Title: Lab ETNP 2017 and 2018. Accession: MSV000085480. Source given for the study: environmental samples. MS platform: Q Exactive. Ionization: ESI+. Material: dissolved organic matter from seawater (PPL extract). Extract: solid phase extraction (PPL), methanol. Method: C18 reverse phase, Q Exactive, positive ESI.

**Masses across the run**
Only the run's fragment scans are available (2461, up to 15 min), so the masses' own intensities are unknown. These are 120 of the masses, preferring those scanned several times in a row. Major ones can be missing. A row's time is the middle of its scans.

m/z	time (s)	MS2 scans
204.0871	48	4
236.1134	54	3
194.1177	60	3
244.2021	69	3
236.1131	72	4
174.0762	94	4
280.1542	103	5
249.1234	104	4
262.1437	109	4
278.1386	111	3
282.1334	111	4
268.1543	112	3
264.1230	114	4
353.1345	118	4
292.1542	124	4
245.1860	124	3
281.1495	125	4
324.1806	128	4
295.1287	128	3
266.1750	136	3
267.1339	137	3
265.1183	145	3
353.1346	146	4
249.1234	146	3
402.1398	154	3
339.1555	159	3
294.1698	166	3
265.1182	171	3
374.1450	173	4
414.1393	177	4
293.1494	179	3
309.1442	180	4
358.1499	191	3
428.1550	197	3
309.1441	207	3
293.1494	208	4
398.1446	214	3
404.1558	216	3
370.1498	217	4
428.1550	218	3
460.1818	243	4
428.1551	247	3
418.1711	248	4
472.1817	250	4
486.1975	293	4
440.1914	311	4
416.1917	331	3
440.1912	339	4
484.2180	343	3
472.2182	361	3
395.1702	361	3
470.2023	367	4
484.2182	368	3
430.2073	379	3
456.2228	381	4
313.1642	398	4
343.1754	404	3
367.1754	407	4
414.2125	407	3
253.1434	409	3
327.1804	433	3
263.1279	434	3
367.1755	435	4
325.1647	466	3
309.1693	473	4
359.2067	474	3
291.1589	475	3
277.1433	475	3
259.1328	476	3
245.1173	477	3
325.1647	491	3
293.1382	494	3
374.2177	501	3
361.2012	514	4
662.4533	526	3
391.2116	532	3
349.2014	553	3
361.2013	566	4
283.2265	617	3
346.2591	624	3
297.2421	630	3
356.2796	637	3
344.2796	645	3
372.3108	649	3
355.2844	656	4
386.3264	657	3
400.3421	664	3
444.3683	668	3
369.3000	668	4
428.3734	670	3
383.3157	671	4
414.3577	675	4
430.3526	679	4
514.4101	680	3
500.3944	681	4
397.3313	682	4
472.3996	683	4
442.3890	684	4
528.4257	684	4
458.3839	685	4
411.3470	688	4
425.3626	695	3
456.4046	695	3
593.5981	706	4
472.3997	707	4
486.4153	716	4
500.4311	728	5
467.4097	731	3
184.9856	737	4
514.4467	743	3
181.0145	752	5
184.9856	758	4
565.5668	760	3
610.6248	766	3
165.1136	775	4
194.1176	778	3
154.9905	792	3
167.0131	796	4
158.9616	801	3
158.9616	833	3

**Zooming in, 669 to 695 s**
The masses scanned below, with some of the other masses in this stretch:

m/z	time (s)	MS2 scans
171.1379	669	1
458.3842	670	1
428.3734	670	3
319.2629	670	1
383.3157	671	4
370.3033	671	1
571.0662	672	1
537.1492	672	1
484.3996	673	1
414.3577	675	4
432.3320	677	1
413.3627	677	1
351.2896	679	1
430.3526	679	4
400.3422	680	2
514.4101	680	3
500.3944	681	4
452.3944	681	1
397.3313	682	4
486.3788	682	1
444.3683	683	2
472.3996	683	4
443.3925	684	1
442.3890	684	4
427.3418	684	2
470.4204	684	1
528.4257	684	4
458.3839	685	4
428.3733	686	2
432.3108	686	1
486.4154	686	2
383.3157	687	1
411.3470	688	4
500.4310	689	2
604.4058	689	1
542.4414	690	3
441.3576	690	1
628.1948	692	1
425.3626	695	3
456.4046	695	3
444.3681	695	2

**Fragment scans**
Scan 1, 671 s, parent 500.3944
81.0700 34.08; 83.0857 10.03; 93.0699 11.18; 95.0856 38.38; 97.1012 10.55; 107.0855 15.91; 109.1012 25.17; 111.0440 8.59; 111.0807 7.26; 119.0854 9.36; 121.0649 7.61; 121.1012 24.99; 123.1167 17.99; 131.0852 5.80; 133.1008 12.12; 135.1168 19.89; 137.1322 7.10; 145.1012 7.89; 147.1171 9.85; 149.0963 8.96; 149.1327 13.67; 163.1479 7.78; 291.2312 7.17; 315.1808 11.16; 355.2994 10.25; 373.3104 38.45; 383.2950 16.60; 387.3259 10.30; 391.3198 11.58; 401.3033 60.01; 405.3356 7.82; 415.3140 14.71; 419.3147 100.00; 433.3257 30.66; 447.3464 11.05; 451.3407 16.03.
Ion C28H54NO6+, likely [M+NH4]+ of C28H50O6; structure open.
Annotated peaks: m/z 451.3407 C27H47O5+; m/z 447.3464 C28H47O4+; m/z 419.3147 C26H43O4+; m/z 405.3356 C26H45O3+; m/z 391.3198 C25H43O3+; m/z 387.3259 C26H43O2+; m/z 383.2950 C26H39O2+; m/z 373.3104 C25H41O2+; m/z 355.2994 C25H39O+; m/z 315.1808 C16H27O6+; m/z 163.1479 C12H19+; m/z 149.1327 C11H17+; m/z 149.0963 C10H13O+; m/z 147.1171 C11H15+; m/z 145.1012 C11H13+; m/z 137.1322 C10H17+; m/z 135.1168 C10H15+; m/z 133.1008 C10H13+; m/z 131.0852 C10H11+; m/z 123.1167 C9H15+; m/z 121.1012 C9H13+; m/z 121.0649 C8H9O+; m/z 119.0854 C9H11+; m/z 111.0807 C7H11O+; m/z 111.0440 C6H7O2+; m/z 109.1012 C8H13+; m/z 107.0855 C8H11+; m/z 97.1012 C7H13+; m/z 95.0856 C7H11+; m/z 93.0699 C7H9+; m/z 83.0857 C6H11+; m/z 81.0700 C6H9+

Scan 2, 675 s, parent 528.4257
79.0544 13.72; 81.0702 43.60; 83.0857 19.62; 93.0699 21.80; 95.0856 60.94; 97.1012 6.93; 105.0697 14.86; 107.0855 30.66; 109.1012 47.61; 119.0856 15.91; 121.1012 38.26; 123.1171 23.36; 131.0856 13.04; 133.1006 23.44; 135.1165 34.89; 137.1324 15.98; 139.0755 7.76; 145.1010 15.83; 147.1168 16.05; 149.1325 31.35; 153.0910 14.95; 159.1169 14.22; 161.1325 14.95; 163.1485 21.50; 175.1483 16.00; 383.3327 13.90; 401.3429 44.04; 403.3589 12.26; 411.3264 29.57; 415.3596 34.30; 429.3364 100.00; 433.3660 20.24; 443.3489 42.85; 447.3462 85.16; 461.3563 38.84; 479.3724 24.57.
Ion C30H58NO6+, likely [M+NH4]+ of C30H54O6; structure open.
Annotated peaks: m/z 479.3724 C29H51O5+; m/z 447.3462 C28H47O4+; m/z 433.3660 C28H49O3+; m/z 429.3364 C28H45O3+; m/z 411.3264 C28H43O2+; m/z 401.3429 C27H45O2+; m/z 175.1483 C13H19+; m/z 163.1485 C12H19+; m/z 161.1325 C12H17+; m/z 159.1169 C12H15+; m/z 153.0910 C9H13O2+; m/z 149.1325 C11H17+; m/z 147.1168 C11H15+; m/z 145.1010 C11H13+; m/z 139.0755 C8H11O2+; m/z 137.1324 C10H17+; m/z 135.1165 C10H15+; m/z 133.1006 C10H13+; m/z 131.0856 C10H11+; m/z 123.1171 C9H15+; m/z 121.1012 C9H13+; m/z 119.0856 C9H11+; m/z 109.1012 C8H13+; m/z 107.0855 C8H11+; m/z 105.0697 C8H9+; m/z 97.1012 C7H13+; m/z 95.0856 C7H11+; m/z 93.0699 C7H9+; m/z 83.0857 C6H11+; m/z 81.0702 C6H9+; m/z 79.0544 C6H7+

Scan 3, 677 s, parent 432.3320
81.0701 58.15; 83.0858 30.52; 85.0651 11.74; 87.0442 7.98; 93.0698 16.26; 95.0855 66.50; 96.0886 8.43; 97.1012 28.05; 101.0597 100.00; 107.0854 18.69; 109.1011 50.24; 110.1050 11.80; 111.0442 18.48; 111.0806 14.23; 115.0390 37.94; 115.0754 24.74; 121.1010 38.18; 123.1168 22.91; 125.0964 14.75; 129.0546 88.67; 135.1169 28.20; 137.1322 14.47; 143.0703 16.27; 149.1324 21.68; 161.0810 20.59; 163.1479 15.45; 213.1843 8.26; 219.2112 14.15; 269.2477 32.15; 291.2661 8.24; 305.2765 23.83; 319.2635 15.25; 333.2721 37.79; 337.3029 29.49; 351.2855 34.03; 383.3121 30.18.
Ion C23H46NO6+, likely [M+NH4]+ of C23H42O6; structure open.
Annotated peaks: m/z 319.2635 C21H35O2+; m/z 269.2477 C17H33O2+; m/z 219.2112 C16H27+; m/z 213.1843 C13H25O2+; m/z 163.1479 C12H19+; m/z 161.0810 C7H13O4+; m/z 149.1324 C11H17+; m/z 143.0703 C7H11O3+; m/z 137.1322 C10H17+; m/z 135.1169 C10H15+; m/z 129.0546 C6H9O3+; m/z 125.0964 C8H13O+; m/z 123.1168 C9H15+; m/z 121.1010 C9H13+; m/z 115.0754 C6H11O2+; m/z 115.0390 C5H7O3+; m/z 111.0806 C7H11O+; m/z 111.0442 C6H7O2+; m/z 109.1011 C8H13+; m/z 107.0854 C8H11+; m/z 101.0597 C5H9O2+; m/z 97.1012 C7H13+; m/z 95.0855 C7H11+; m/z 93.0698 C7H9+; m/z 87.0442 C4H7O2+; m/z 85.0651 C5H9O+; m/z 83.0858 C6H11+; m/z 81.0701 C6H9+

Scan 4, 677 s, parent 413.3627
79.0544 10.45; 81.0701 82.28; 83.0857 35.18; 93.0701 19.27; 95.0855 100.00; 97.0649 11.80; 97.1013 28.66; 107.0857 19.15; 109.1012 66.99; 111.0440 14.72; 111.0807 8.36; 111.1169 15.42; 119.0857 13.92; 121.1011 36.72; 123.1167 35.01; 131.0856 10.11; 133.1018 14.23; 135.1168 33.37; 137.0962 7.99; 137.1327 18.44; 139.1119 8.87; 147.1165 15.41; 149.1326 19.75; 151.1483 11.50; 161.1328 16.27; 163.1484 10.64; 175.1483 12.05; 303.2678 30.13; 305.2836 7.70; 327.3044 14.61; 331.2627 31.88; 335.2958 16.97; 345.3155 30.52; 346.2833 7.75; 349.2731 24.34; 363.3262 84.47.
Ion C25H49O4+, likely [M+H]+ of C25H48O4; structure open. Likely class: Fatty Acyls.
Annotated peaks: m/z 363.3262 C24H43O2+; m/z 345.3155 C24H41O+; m/z 335.2958 C22H39O2+; m/z 327.3044 C24H39+; m/z 175.1483 C13H19+; m/z 163.1484 C12H19+; m/z 161.1328 C12H17+; m/z 151.1483 C11H19+; m/z 149.1326 C11H17+; m/z 147.1165 C11H15+; m/z 139.1119 C9H15O+; m/z 137.1327 C10H17+; m/z 137.0962 C9H13O+; m/z 135.1168 C10H15+; m/z 133.1018 C10H13+; m/z 131.0856 C10H11+; m/z 123.1167 C9H15+; m/z 121.1011 C9H13+; m/z 119.0857 C9H11+; m/z 111.1169 C8H15+; m/z 111.0807 C7H11O+; m/z 111.0440 C6H7O2+; m/z 109.1012 C8H13+; m/z 107.0857 C8H11+; m/z 97.1013 C7H13+; m/z 97.0649 C6H9O+; m/z 95.0855 C7H11+; m/z 93.0701 C7H9+; m/z 83.0857 C6H11+; m/z 81.0701 C6H9+; m/z 79.0544 C6H7+

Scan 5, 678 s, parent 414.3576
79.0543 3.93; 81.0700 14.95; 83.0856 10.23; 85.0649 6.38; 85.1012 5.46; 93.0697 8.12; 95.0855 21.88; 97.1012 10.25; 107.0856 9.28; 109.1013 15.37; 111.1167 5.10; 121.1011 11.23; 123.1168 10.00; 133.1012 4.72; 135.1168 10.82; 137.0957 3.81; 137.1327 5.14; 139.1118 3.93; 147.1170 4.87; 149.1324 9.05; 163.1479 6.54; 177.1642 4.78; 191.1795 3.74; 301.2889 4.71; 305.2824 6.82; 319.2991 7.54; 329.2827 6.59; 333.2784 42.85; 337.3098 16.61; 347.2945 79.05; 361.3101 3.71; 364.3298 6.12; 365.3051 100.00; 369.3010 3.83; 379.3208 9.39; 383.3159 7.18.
The ion is C24H48NO4+.
Annotated peaks: m/z 383.3159 C23H43O4+; m/z 379.3208 C24H43O3+; m/z 365.3051 C23H41O3+; m/z 347.2945 C23H39O2+; m/z 337.3098 C22H41O2+; m/z 333.2784 C22H37O2+; m/z 329.2827 C23H37O+; m/z 319.2991 C22H39O+; m/z 301.2889 C22H37+; m/z 177.1642 C13H21+; m/z 163.1479 C12H19+; m/z 149.1324 C11H17+; m/z 147.1170 C11H15+; m/z 137.1327 C10H17+; m/z 135.1168 C10H15+; m/z 133.1012 C10H13+; m/z 123.1168 C9H15+; m/z 121.1011 C9H13+; m/z 111.1167 C8H15+; m/z 109.1013 C8H13+; m/z 107.0856 C8H11+; m/z 97.1012 C7H13+; m/z 95.0855 C7H11+; m/z 93.0697 C7H9+; m/z 85.1012 C6H13+; m/z 85.0649 C5H9O+; m/z 83.0856 C6H11+; m/z 81.0700 C6H9+

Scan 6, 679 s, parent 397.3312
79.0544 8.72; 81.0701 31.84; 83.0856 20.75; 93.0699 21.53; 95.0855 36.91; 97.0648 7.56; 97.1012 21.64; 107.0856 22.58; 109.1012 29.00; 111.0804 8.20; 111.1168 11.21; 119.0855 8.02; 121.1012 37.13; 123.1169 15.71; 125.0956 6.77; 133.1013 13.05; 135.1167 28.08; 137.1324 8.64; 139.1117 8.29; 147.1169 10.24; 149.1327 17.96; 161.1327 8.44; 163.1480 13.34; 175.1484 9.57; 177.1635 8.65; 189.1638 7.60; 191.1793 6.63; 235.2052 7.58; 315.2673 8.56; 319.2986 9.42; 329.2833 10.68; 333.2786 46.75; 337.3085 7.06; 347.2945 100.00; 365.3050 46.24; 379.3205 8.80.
Ion C24H45O4+, likely [M+H]+ of C24H44O4; structure open. Likely class: Fatty Acyls.
Annotated peaks: m/z 379.3205 C24H43O3+; m/z 365.3050 C23H41O3+; m/z 347.2945 C23H39O2+; m/z 333.2786 C22H37O2+; m/z 329.2833 C23H37O+; m/z 319.2986 C22H39O+; m/z 315.2673 C22H35O+; m/z 235.2052 C16H27O+; m/z 191.1793 C14H23+; m/z 189.1638 C14H21+; m/z 177.1635 C13H21+; m/z 175.1484 C13H19+; m/z 163.1480 C12H19+; m/z 161.1327 C12H17+; m/z 149.1327 C11H17+; m/z 147.1169 C11H15+; m/z 139.1117 C9H15O+; m/z 137.1324 C10H17+; m/z 135.1167 C10H15+; m/z 133.1013 C10H13+; m/z 125.0956 C8H13O+; m/z 123.1169 C9H15+; m/z 121.1012 C9H13+; m/z 119.0855 C9H11+; m/z 111.1168 C8H15+; m/z 111.0804 C7H11O+; m/z 109.1012 C8H13+; m/z 107.0856 C8H11+; m/z 97.1012 C7H13+; m/z 97.0648 C6H9O+; m/z 95.0855 C7H11+; m/z 93.0699 C7H9+; m/z 83.0856 C6H11+; m/z 81.0701 C6H9+; m/z 79.0544 C6H7+

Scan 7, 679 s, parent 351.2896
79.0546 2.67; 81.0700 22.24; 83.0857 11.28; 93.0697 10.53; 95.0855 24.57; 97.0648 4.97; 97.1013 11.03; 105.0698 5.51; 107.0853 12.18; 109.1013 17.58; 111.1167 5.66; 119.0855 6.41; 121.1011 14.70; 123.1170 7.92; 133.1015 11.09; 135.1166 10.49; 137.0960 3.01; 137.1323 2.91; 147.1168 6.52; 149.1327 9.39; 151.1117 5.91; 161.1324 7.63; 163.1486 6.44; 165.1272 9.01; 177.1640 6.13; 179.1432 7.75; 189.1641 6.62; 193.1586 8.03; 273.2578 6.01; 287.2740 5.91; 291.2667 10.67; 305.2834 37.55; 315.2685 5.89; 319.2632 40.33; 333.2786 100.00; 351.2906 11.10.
The ion is C22H39O3+.
Annotated peaks: m/z 351.2906 C22H39O3+ (precursor); m/z 333.2786 C22H37O2+; m/z 319.2632 C21H35O2+; m/z 315.2685 C22H35O+; m/z 305.2834 C21H37O+; m/z 287.2740 C21H35+; m/z 273.2578 C20H33+; m/z 193.1586 C13H21O+; m/z 189.1641 C14H21+; m/z 179.1432 C12H19O+; m/z 177.1640 C13H21+; m/z 165.1272 C11H17O+; m/z 163.1486 C12H19+; m/z 161.1324 C12H17+; m/z 151.1117 C10H15O+; m/z 149.1327 C11H17+; m/z 147.1168 C11H15+; m/z 135.1166 C10H15+; m/z 133.1015 C10H13+; m/z 123.1170 C9H15+; m/z 121.1011 C9H13+; m/z 119.0855 C9H11+; m/z 111.1167 C8H15+; m/z 109.1013 C8H13+; m/z 107.0853 C8H11+; m/z 105.0698 C8H9+; m/z 97.1013 C7H13+; m/z 97.0648 C6H9O+; m/z 95.0855 C7H11+; m/z 93.0697 C7H9+; m/z 83.0857 C6H11+; m/z 81.0700 C6H9+

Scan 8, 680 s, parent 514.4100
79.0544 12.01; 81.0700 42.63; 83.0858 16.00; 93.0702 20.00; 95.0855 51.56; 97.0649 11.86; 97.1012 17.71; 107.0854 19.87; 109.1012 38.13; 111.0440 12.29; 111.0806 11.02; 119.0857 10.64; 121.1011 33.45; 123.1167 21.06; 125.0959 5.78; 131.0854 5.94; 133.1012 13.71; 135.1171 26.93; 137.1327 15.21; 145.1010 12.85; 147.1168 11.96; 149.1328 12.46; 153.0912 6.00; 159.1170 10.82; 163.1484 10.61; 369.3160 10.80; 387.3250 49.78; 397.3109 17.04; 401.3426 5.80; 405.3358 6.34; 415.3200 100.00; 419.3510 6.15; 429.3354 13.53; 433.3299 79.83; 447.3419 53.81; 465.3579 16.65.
Ion C29H56NO6+, likely [M+NH4]+ of C29H52O6; structure open.
Annotated peaks: m/z 465.3579 C28H49O5+; m/z 433.3299 C27H45O4+; m/z 429.3354 C28H45O3+; m/z 419.3510 C27H47O3+; m/z 415.3200 C27H43O3+; m/z 405.3358 C26H45O3+; m/z 401.3426 C27H45O2+; m/z 397.3109 C27H41O2+; m/z 387.3250 C26H43O2+; m/z 369.3160 C26H41O+; m/z 163.1484 C12H19+; m/z 159.1170 C12H15+; m/z 153.0912 C9H13O2+; m/z 149.1328 C11H17+; m/z 147.1168 C11H15+; m/z 145.1010 C11H13+; m/z 137.1327 C10H17+; m/z 135.1171 C10H15+; m/z 133.1012 C10H13+; m/z 131.0854 C10H11+; m/z 125.0959 C8H13O+; m/z 123.1167 C9H15+; m/z 121.1011 C9H13+; m/z 119.0857 C9H11+; m/z 111.0806 C7H11O+; m/z 111.0440 C6H7O2+; m/z 109.1012 C8H13+; m/z 107.0854 C8H11+; m/z 97.1012 C7H13+; m/z 97.0649 C6H9O+; m/z 95.0855 C7H11+; m/z 93.0702 C7H9+; m/z 83.0858 C6H11+; m/z 81.0700 C6H9+; m/z 79.0544 C6H7+

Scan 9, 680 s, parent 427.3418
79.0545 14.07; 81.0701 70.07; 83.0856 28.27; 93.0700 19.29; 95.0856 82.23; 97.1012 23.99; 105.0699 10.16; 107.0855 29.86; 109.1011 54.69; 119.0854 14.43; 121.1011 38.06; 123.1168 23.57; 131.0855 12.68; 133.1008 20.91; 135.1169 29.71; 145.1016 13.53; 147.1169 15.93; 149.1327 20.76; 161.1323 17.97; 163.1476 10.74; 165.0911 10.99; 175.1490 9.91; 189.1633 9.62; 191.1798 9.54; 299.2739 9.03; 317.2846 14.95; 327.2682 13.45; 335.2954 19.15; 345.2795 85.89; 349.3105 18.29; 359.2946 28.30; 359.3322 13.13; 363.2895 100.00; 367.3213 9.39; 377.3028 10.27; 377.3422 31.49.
Ion C25H47O5+, likely [M+H]+ of C25H46O5; structure open.
Annotated peaks: m/z 367.3213 C23H43O3+; m/z 363.2895 C23H39O3+; m/z 359.2946 C24H39O2+; m/z 349.3105 C23H41O2+; m/z 345.2795 C23H37O2+; m/z 335.2954 C22H39O2+; m/z 327.2682 C23H35O+; m/z 317.2846 C22H37O+; m/z 299.2739 C22H35+; m/z 191.1798 C14H23+; m/z 189.1633 C14H21+; m/z 175.1490 C13H19+; m/z 165.0911 C10H13O2+; m/z 163.1476 C12H19+; m/z 161.1323 C12H17+; m/z 149.1327 C11H17+; m/z 147.1169 C11H15+; m/z 145.1016 C11H13+; m/z 135.1169 C10H15+; m/z 133.1008 C10H13+; m/z 131.0855 C10H11+; m/z 123.1168 C9H15+; m/z 121.1011 C9H13+; m/z 119.0854 C9H11+; m/z 109.1011 C8H13+; m/z 107.0855 C8H11+; m/z 105.0699 C8H9+; m/z 97.1012 C7H13+; m/z 95.0856 C7H11+; m/z 93.0700 C7H9+; m/z 83.0856 C6H11+; m/z 81.0701 C6H9+; m/z 79.0545 C6H7+

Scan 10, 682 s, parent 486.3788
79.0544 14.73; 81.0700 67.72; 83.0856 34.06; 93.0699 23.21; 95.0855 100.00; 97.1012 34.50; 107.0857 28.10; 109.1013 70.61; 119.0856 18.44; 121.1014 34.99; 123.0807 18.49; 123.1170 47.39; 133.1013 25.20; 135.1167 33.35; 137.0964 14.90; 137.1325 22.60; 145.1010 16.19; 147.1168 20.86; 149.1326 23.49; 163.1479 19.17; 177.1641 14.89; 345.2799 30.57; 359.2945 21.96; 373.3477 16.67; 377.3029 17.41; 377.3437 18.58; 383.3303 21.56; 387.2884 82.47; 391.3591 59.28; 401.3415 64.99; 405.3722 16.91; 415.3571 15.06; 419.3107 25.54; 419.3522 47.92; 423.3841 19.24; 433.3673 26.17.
Ion C27H52NO6+, likely [M+NH4]+ of C27H48O6; structure open.
Annotated peaks: m/z 387.2884 C25H39O3+; m/z 373.3477 C26H45O+; m/z 359.2945 C24H39O2+; m/z 177.1641 C13H21+; m/z 163.1479 C12H19+; m/z 149.1326 C11H17+; m/z 147.1168 C11H15+; m/z 145.1010 C11H13+; m/z 137.1325 C10H17+; m/z 137.0964 C9H13O+; m/z 135.1167 C10H15+; m/z 133.1013 C10H13+; m/z 123.1170 C9H15+; m/z 123.0807 C8H11O+; m/z 121.1014 C9H13+; m/z 119.0856 C9H11+; m/z 109.1013 C8H13+; m/z 107.0857 C8H11+; m/z 97.1012 C7H13+; m/z 95.0855 C7H11+; m/z 93.0699 C7H9+; m/z 83.0856 C6H11+; m/z 81.0700 C6H9+; m/z 79.0544 C6H7+

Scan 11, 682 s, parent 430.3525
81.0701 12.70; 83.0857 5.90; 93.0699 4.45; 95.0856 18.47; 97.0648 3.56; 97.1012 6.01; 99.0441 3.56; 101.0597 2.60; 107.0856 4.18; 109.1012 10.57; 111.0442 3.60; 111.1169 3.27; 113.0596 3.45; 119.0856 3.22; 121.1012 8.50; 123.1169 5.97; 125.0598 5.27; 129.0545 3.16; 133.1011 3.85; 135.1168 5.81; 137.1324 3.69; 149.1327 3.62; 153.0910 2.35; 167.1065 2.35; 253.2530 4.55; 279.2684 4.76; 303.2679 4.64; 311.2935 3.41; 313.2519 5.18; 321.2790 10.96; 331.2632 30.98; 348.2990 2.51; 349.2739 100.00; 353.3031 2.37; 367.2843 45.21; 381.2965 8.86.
Ion C24H48NO5+, likely [M+NH4]+ of C24H44O5; structure open.
Chance of each structure for C24H44O5 [M+NH4]+: 0.17 CCCCCCCCCCCCCCCCC1(OC)C=CC(CC(=O)OC)OO1; 0.83 not listed
Annotated peaks: m/z 367.2843 C22H39O4+; m/z 349.2739 C22H37O3+; m/z 331.2632 C22H35O2+; m/z 321.2790 C21H37O2+; m/z 313.2519 C22H33O+; m/z 303.2679 C21H35O+; m/z 279.2684 C19H35O+; m/z 253.2530 C17H33O+; m/z 135.1168 C10H15+; m/z 125.0598 C7H9O2+; m/z 123.1169 C9H15+; m/z 121.1012 C9H13+; m/z 109.1012 C8H13+; m/z 107.0856 C8H11+; m/z 97.1012 C7H13+; m/z 95.0856 C7H11+; m/z 93.0699 C7H9+; m/z 83.0857 C6H11+; m/z 81.0701 C6H9+

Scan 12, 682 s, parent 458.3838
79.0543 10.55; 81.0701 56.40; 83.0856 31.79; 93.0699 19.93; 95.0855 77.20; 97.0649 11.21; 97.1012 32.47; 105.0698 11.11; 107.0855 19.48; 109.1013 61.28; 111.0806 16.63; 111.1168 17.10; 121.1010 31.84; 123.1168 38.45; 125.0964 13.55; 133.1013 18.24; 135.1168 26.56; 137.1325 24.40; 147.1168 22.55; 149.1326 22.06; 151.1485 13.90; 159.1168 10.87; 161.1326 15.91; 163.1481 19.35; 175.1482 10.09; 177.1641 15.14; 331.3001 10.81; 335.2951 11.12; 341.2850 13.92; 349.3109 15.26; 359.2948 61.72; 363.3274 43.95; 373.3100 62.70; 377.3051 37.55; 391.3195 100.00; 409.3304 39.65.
Ion C26H52NO5+, likely [M+NH4]+ of C26H48O5; structure open.
Annotated peaks: m/z 409.3304 C25H45O4+; m/z 391.3195 C25H43O3+; m/z 377.3051 C24H41O3+; m/z 373.3100 C25H41O2+; m/z 359.2948 C24H39O2+; m/z 349.3109 C23H41O2+; m/z 341.2850 C24H37O+; m/z 331.3001 C23H39O+; m/z 177.1641 C13H21+; m/z 175.1482 C13H19+; m/z 163.1481 C12H19+; m/z 161.1326 C12H17+; m/z 159.1168 C12H15+; m/z 151.1485 C11H19+; m/z 149.1326 C11H17+; m/z 147.1168 C11H15+; m/z 137.1325 C10H17+; m/z 135.1168 C10H15+; m/z 133.1013 C10H13+; m/z 125.0964 C8H13O+; m/z 123.1168 C9H15+; m/z 121.1010 C9H13+; m/z 111.1168 C8H15+; m/z 111.0806 C7H11O+; m/z 109.1013 C8H13+; m/z 107.0855 C8H11+; m/z 105.0698 C8H9+; m/z 97.1012 C7H13+; m/z 97.0649 C6H9O+; m/z 95.0855 C7H11+; m/z 93.0699 C7H9+; m/z 83.0856 C6H11+; m/z 81.0701 C6H9+; m/z 79.0543 C6H7+

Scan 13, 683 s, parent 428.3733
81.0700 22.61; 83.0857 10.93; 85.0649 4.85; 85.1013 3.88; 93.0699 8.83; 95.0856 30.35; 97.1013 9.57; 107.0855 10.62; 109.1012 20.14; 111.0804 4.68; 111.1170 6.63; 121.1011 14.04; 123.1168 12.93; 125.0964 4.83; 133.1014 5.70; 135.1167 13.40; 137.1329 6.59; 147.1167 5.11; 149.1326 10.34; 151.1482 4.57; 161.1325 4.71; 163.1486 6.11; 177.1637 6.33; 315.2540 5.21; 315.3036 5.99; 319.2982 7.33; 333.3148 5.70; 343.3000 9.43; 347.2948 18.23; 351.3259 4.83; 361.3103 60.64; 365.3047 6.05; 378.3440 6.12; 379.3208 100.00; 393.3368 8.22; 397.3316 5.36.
The ion is C25H50NO4+.
Annotated peaks: m/z 397.3316 C24H45O4+; m/z 393.3368 C25H45O3+; m/z 379.3208 C24H43O3+; m/z 365.3047 C23H41O3+; m/z 361.3103 C24H41O2+; m/z 351.3259 C23H43O2+; m/z 347.2948 C23H39O2+; m/z 343.3000 C24H39O+; m/z 333.3148 C23H41O+; m/z 315.3036 C23H39+; m/z 315.2540 C18H35O4+; m/z 177.1637 C13H21+; m/z 163.1486 C12H19+; m/z 161.1325 C12H17+; m/z 151.1482 C11H19+; m/z 149.1326 C11H17+; m/z 147.1167 C11H15+; m/z 137.1329 C10H17+; m/z 135.1167 C10H15+; m/z 133.1014 C10H13+; m/z 125.0964 C8H13O+; m/z 123.1168 C9H15+; m/z 121.1011 C9H13+; m/z 111.1170 C8H15+; m/z 111.0804 C7H11O+; m/z 109.1012 C8H13+; m/z 107.0855 C8H11+; m/z 97.1013 C7H13+; m/z 95.0856 C7H11+; m/z 93.0699 C7H9+; m/z 85.0649 C5H9O+; m/z 83.0857 C6H11+; m/z 81.0700 C6H9+

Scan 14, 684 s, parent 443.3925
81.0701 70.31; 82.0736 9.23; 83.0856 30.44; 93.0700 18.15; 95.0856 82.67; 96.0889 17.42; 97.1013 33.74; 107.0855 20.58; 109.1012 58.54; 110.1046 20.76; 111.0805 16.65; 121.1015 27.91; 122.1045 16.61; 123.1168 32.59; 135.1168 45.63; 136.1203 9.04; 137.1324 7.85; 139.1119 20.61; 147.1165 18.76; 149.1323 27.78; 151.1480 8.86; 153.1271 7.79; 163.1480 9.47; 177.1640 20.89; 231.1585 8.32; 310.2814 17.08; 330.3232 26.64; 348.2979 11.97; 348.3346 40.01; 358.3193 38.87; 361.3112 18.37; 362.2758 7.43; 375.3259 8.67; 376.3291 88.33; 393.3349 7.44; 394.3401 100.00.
Ion C26H52NO4+, likely [M+NH4]+ of C26H48O4; structure open. What was isolated is the M+1 isotope of that ion.

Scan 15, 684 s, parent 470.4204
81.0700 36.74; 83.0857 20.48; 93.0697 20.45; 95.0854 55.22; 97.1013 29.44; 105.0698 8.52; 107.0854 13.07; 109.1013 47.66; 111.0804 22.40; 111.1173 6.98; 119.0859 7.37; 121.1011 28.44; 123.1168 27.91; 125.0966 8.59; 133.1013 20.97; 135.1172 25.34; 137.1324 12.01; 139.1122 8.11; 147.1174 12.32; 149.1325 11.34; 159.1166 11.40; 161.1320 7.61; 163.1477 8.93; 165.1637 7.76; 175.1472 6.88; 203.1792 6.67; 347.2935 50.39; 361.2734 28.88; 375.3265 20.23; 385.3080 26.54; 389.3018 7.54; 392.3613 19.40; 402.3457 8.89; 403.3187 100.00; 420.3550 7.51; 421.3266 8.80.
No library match. No confident formula. Small ions: 165.1637 C12H21+, 163.1477 C12H19+, 161.1320 C12H17+, 159.1166 C12H15+, 149.1325 C11H17+, 147.1174 C11H15+, 139.1122 C9H15O+, 137.1324 C10H17+, 135.1172 C10H15+, 133.1013 C10H13+, 125.0966 C8H13O+, 123.1168 C9H15+, 121.1011 C9H13+, 119.0859 C9H11+, 111.1173 C8H15+, 111.0804 C7H11O+, 109.1013 C8H13+, 107.0854 C8H11+, 105.0698 C8H9+, 97.1013 C7H13+, 95.0854 C7H11+, 93.0697 C7H9+, 83.0857 C6H11+, 81.0700 C6H9+.

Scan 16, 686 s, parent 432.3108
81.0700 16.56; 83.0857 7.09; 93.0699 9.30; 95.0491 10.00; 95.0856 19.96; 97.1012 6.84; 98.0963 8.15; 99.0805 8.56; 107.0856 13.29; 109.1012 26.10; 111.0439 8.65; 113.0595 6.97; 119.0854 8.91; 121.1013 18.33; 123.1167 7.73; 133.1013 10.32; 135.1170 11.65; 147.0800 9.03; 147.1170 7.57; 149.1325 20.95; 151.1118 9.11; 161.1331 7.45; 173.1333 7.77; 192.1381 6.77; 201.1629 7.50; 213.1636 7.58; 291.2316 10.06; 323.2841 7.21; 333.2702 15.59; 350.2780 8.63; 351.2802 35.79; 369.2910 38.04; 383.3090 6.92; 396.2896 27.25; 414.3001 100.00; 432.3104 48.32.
The ion is C26H42NO4+.
Chance of each structure for C26H43NO5 [M+H-H2O]+: 0.12 glycodeoxycholic acid, CC(CCC(=O)NCC(=O)O)C1CCC2C3CCC4CC(O)CCC4(C)C3CC(O)C12C; 0.88 not listed
Annotated peaks: m/z 432.3104 C26H42NO4+ (precursor); m/z 414.3001 C26H40NO3+; m/z 396.2896 C26H38NO2+; m/z 291.2316 C19H31O2+; m/z 213.1636 C16H21+; m/z 201.1629 C15H21+; m/z 192.1381 C12H18NO+; m/z 173.1333 C13H17+; m/z 161.1331 C12H17+; m/z 151.1118 C10H15O+; m/z 149.1325 C11H17+; m/z 147.1170 C11H15+; m/z 147.0800 C10H11O+; m/z 135.1170 C10H15+; m/z 133.1013 C10H13+; m/z 123.1167 C9H15+; m/z 121.1013 C9H13+; m/z 119.0854 C9H11+; m/z 113.0595 C6H9O2+; m/z 111.0439 C6H7O2+; m/z 109.1012 C8H13+; m/z 107.0856 C8H11+; m/z 99.0805 C6H11O+; m/z 98.0963 C6H12N+; m/z 97.1012 C7H13+; m/z 95.0856 C7H11+; m/z 95.0491 C6H7O+; m/z 93.0699 C7H9+; m/z 83.0857 C6H11+; m/z 81.0700 C6H9+

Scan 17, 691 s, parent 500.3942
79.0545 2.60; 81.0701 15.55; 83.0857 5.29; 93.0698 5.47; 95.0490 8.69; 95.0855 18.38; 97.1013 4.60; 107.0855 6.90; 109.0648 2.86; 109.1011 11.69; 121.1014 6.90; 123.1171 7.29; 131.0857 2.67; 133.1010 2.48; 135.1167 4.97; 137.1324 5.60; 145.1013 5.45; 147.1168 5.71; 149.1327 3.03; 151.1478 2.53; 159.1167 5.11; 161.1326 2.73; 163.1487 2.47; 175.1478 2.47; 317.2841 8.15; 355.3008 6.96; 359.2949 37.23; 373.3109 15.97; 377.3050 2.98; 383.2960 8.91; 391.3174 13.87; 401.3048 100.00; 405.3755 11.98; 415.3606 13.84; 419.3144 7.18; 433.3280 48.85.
Ion C28H54NO6+, likely [M+NH4]+ of C28H50O6; structure open.
Annotated peaks: m/z 419.3144 C26H43O4+; m/z 401.3048 C26H41O3+; m/z 383.2960 C26H39O2+; m/z 373.3109 C25H41O2+; m/z 355.3008 C25H39O+; m/z 159.1167 C12H15+; m/z 147.1168 C11H15+; m/z 145.1013 C11H13+; m/z 137.1324 C10H17+; m/z 135.1167 C10H15+; m/z 123.1171 C9H15+; m/z 121.1014 C9H13+; m/z 109.1011 C8H13+; m/z 107.0855 C8H11+; m/z 97.1013 C7H13+; m/z 95.0855 C7H11+; m/z 95.0490 C6H7O+; m/z 93.0698 C7H9+; m/z 83.0857 C6H11+; m/z 81.0701 C6H9+

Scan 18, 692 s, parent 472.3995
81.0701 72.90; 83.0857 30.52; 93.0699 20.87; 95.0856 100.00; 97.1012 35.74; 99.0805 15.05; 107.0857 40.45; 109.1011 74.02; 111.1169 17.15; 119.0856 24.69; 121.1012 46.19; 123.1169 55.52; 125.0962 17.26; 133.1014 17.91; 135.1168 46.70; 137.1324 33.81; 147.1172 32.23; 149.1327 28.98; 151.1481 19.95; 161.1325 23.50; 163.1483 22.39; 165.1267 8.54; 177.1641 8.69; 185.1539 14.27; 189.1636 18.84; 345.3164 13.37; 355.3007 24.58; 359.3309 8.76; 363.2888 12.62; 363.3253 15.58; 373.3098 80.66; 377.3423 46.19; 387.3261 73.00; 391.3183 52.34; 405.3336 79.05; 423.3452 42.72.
Ion C27H54NO5+, likely [M+NH4]+ of C27H50O5; structure open.
Annotated peaks: m/z 423.3452 C26H47O4+; m/z 387.3261 C26H43O2+; m/z 377.3423 C25H45O2+; m/z 373.3098 C25H41O2+; m/z 363.3253 C24H43O2+; m/z 359.3309 C25H43O+; m/z 355.3007 C25H39O+; m/z 345.3164 C24H41O+; m/z 189.1636 C14H21+; m/z 185.1539 C11H21O2+; m/z 177.1641 C13H21+; m/z 165.1267 C11H17O+; m/z 163.1483 C12H19+; m/z 161.1325 C12H17+; m/z 151.1481 C11H19+; m/z 149.1327 C11H17+; m/z 147.1172 C11H15+; m/z 137.1324 C10H17+; m/z 135.1168 C10H15+; m/z 133.1014 C10H13+; m/z 125.0962 C8H13O+; m/z 123.1169 C9H15+; m/z 121.1012 C9H13+; m/z 119.0856 C9H11+; m/z 111.1169 C8H15+; m/z 109.1011 C8H13+; m/z 107.0857 C8H11+; m/z 99.0805 C6H11O+; m/z 97.1012 C7H13+; m/z 95.0856 C7H11+; m/z 93.0699 C7H9+; m/z 83.0857 C6H11+; m/z 81.0701 C6H9+

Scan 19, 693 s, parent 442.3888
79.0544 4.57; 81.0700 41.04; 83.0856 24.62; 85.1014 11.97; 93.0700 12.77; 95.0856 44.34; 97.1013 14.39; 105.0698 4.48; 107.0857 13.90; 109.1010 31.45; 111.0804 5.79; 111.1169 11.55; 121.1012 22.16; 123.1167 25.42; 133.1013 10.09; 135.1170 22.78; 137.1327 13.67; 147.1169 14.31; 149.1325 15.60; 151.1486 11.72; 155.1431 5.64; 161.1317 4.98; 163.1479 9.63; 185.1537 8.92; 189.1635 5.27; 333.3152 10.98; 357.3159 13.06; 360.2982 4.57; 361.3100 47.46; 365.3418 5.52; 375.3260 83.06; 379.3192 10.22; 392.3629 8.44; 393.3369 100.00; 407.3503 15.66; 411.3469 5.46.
The ion is C26H52NO4+.
Annotated peaks: m/z 411.3469 C25H47O4+; m/z 407.3503 C26H47O3+; m/z 393.3369 C25H45O3+; m/z 379.3192 C24H43O3+; m/z 375.3260 C25H43O2+; m/z 365.3418 C24H45O2+; m/z 361.3100 C24H41O2+; m/z 357.3159 C25H41O+; m/z 333.3152 C23H41O+; m/z 189.1635 C14H21+; m/z 185.1537 C11H21O2+; m/z 163.1479 C12H19+; m/z 161.1317 C12H17+; m/z 155.1431 C10H19O+; m/z 151.1486 C11H19+; m/z 149.1325 C11H17+; m/z 147.1169 C11H15+; m/z 137.1327 C10H17+; m/z 135.1170 C10H15+; m/z 133.1013 C10H13+; m/z 123.1167 C9H15+; m/z 121.1012 C9H13+; m/z 111.1169 C8H15+; m/z 111.0804 C7H11O+; m/z 109.1010 C8H13+; m/z 107.0857 C8H11+; m/z 105.0698 C8H9+; m/z 97.1013 C7H13+; m/z 95.0856 C7H11+; m/z 93.0700 C7H9+; m/z 85.1014 C6H13+; m/z 83.0856 C6H11+; m/z 81.0700 C6H9+; m/z 79.0544 C6H7+

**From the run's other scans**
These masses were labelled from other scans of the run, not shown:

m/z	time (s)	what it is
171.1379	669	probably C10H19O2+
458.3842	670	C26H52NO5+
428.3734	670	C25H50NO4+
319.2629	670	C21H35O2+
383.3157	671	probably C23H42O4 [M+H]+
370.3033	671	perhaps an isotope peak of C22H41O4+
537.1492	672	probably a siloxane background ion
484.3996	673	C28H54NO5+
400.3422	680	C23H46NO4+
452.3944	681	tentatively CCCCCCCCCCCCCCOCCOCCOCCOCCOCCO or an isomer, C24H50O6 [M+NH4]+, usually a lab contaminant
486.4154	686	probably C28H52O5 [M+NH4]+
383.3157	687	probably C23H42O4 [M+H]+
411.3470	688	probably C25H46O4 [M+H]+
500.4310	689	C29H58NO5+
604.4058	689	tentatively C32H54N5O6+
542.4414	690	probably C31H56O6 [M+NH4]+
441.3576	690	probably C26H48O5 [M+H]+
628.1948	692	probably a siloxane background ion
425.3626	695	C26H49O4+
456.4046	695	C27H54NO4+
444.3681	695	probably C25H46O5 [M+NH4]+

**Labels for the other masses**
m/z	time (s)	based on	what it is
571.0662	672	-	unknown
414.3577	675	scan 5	C24H48NO4+
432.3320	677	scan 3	probably C23H42O6 [M+NH4]+
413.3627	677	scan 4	probably C25H48O4 [M+H]+
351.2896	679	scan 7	C22H39O3+
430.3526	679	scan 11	probably C24H44O5 [M+NH4]+
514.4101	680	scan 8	probably C29H52O6 [M+NH4]+
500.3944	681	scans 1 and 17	probably C28H50O6 [M+NH4]+
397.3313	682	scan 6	probably C24H44O4 [M+H]+
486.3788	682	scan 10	probably C27H48O6 [M+NH4]+
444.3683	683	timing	probably [M+NH4]+ of the molecule that gives 427.3418 (C25H46O5)
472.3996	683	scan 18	probably C27H50O5 [M+NH4]+
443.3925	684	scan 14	perhaps an isotope peak of C26H52NO4+
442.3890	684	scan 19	C26H52NO4+
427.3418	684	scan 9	probably C25H46O5 [M+H]+
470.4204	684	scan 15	unknown
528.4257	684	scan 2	probably C30H54O6 [M+NH4]+
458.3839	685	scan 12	probably C26H48O5 [M+NH4]+
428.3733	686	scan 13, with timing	probably [M+NH4]+ of the molecule that gives 411.3470 (C25H46O4)
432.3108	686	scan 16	C26H42NO4+

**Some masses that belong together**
- At 684 s, 2 masses probably come from one molecule, C25H46O5: 427.3418 [M+H]+ and 444.3683 [M+NH4]+.
- At 688 s, 2 masses probably come from one molecule, C25H46O4: 411.3470 [M+H]+ and 428.3733 [M+NH4]+.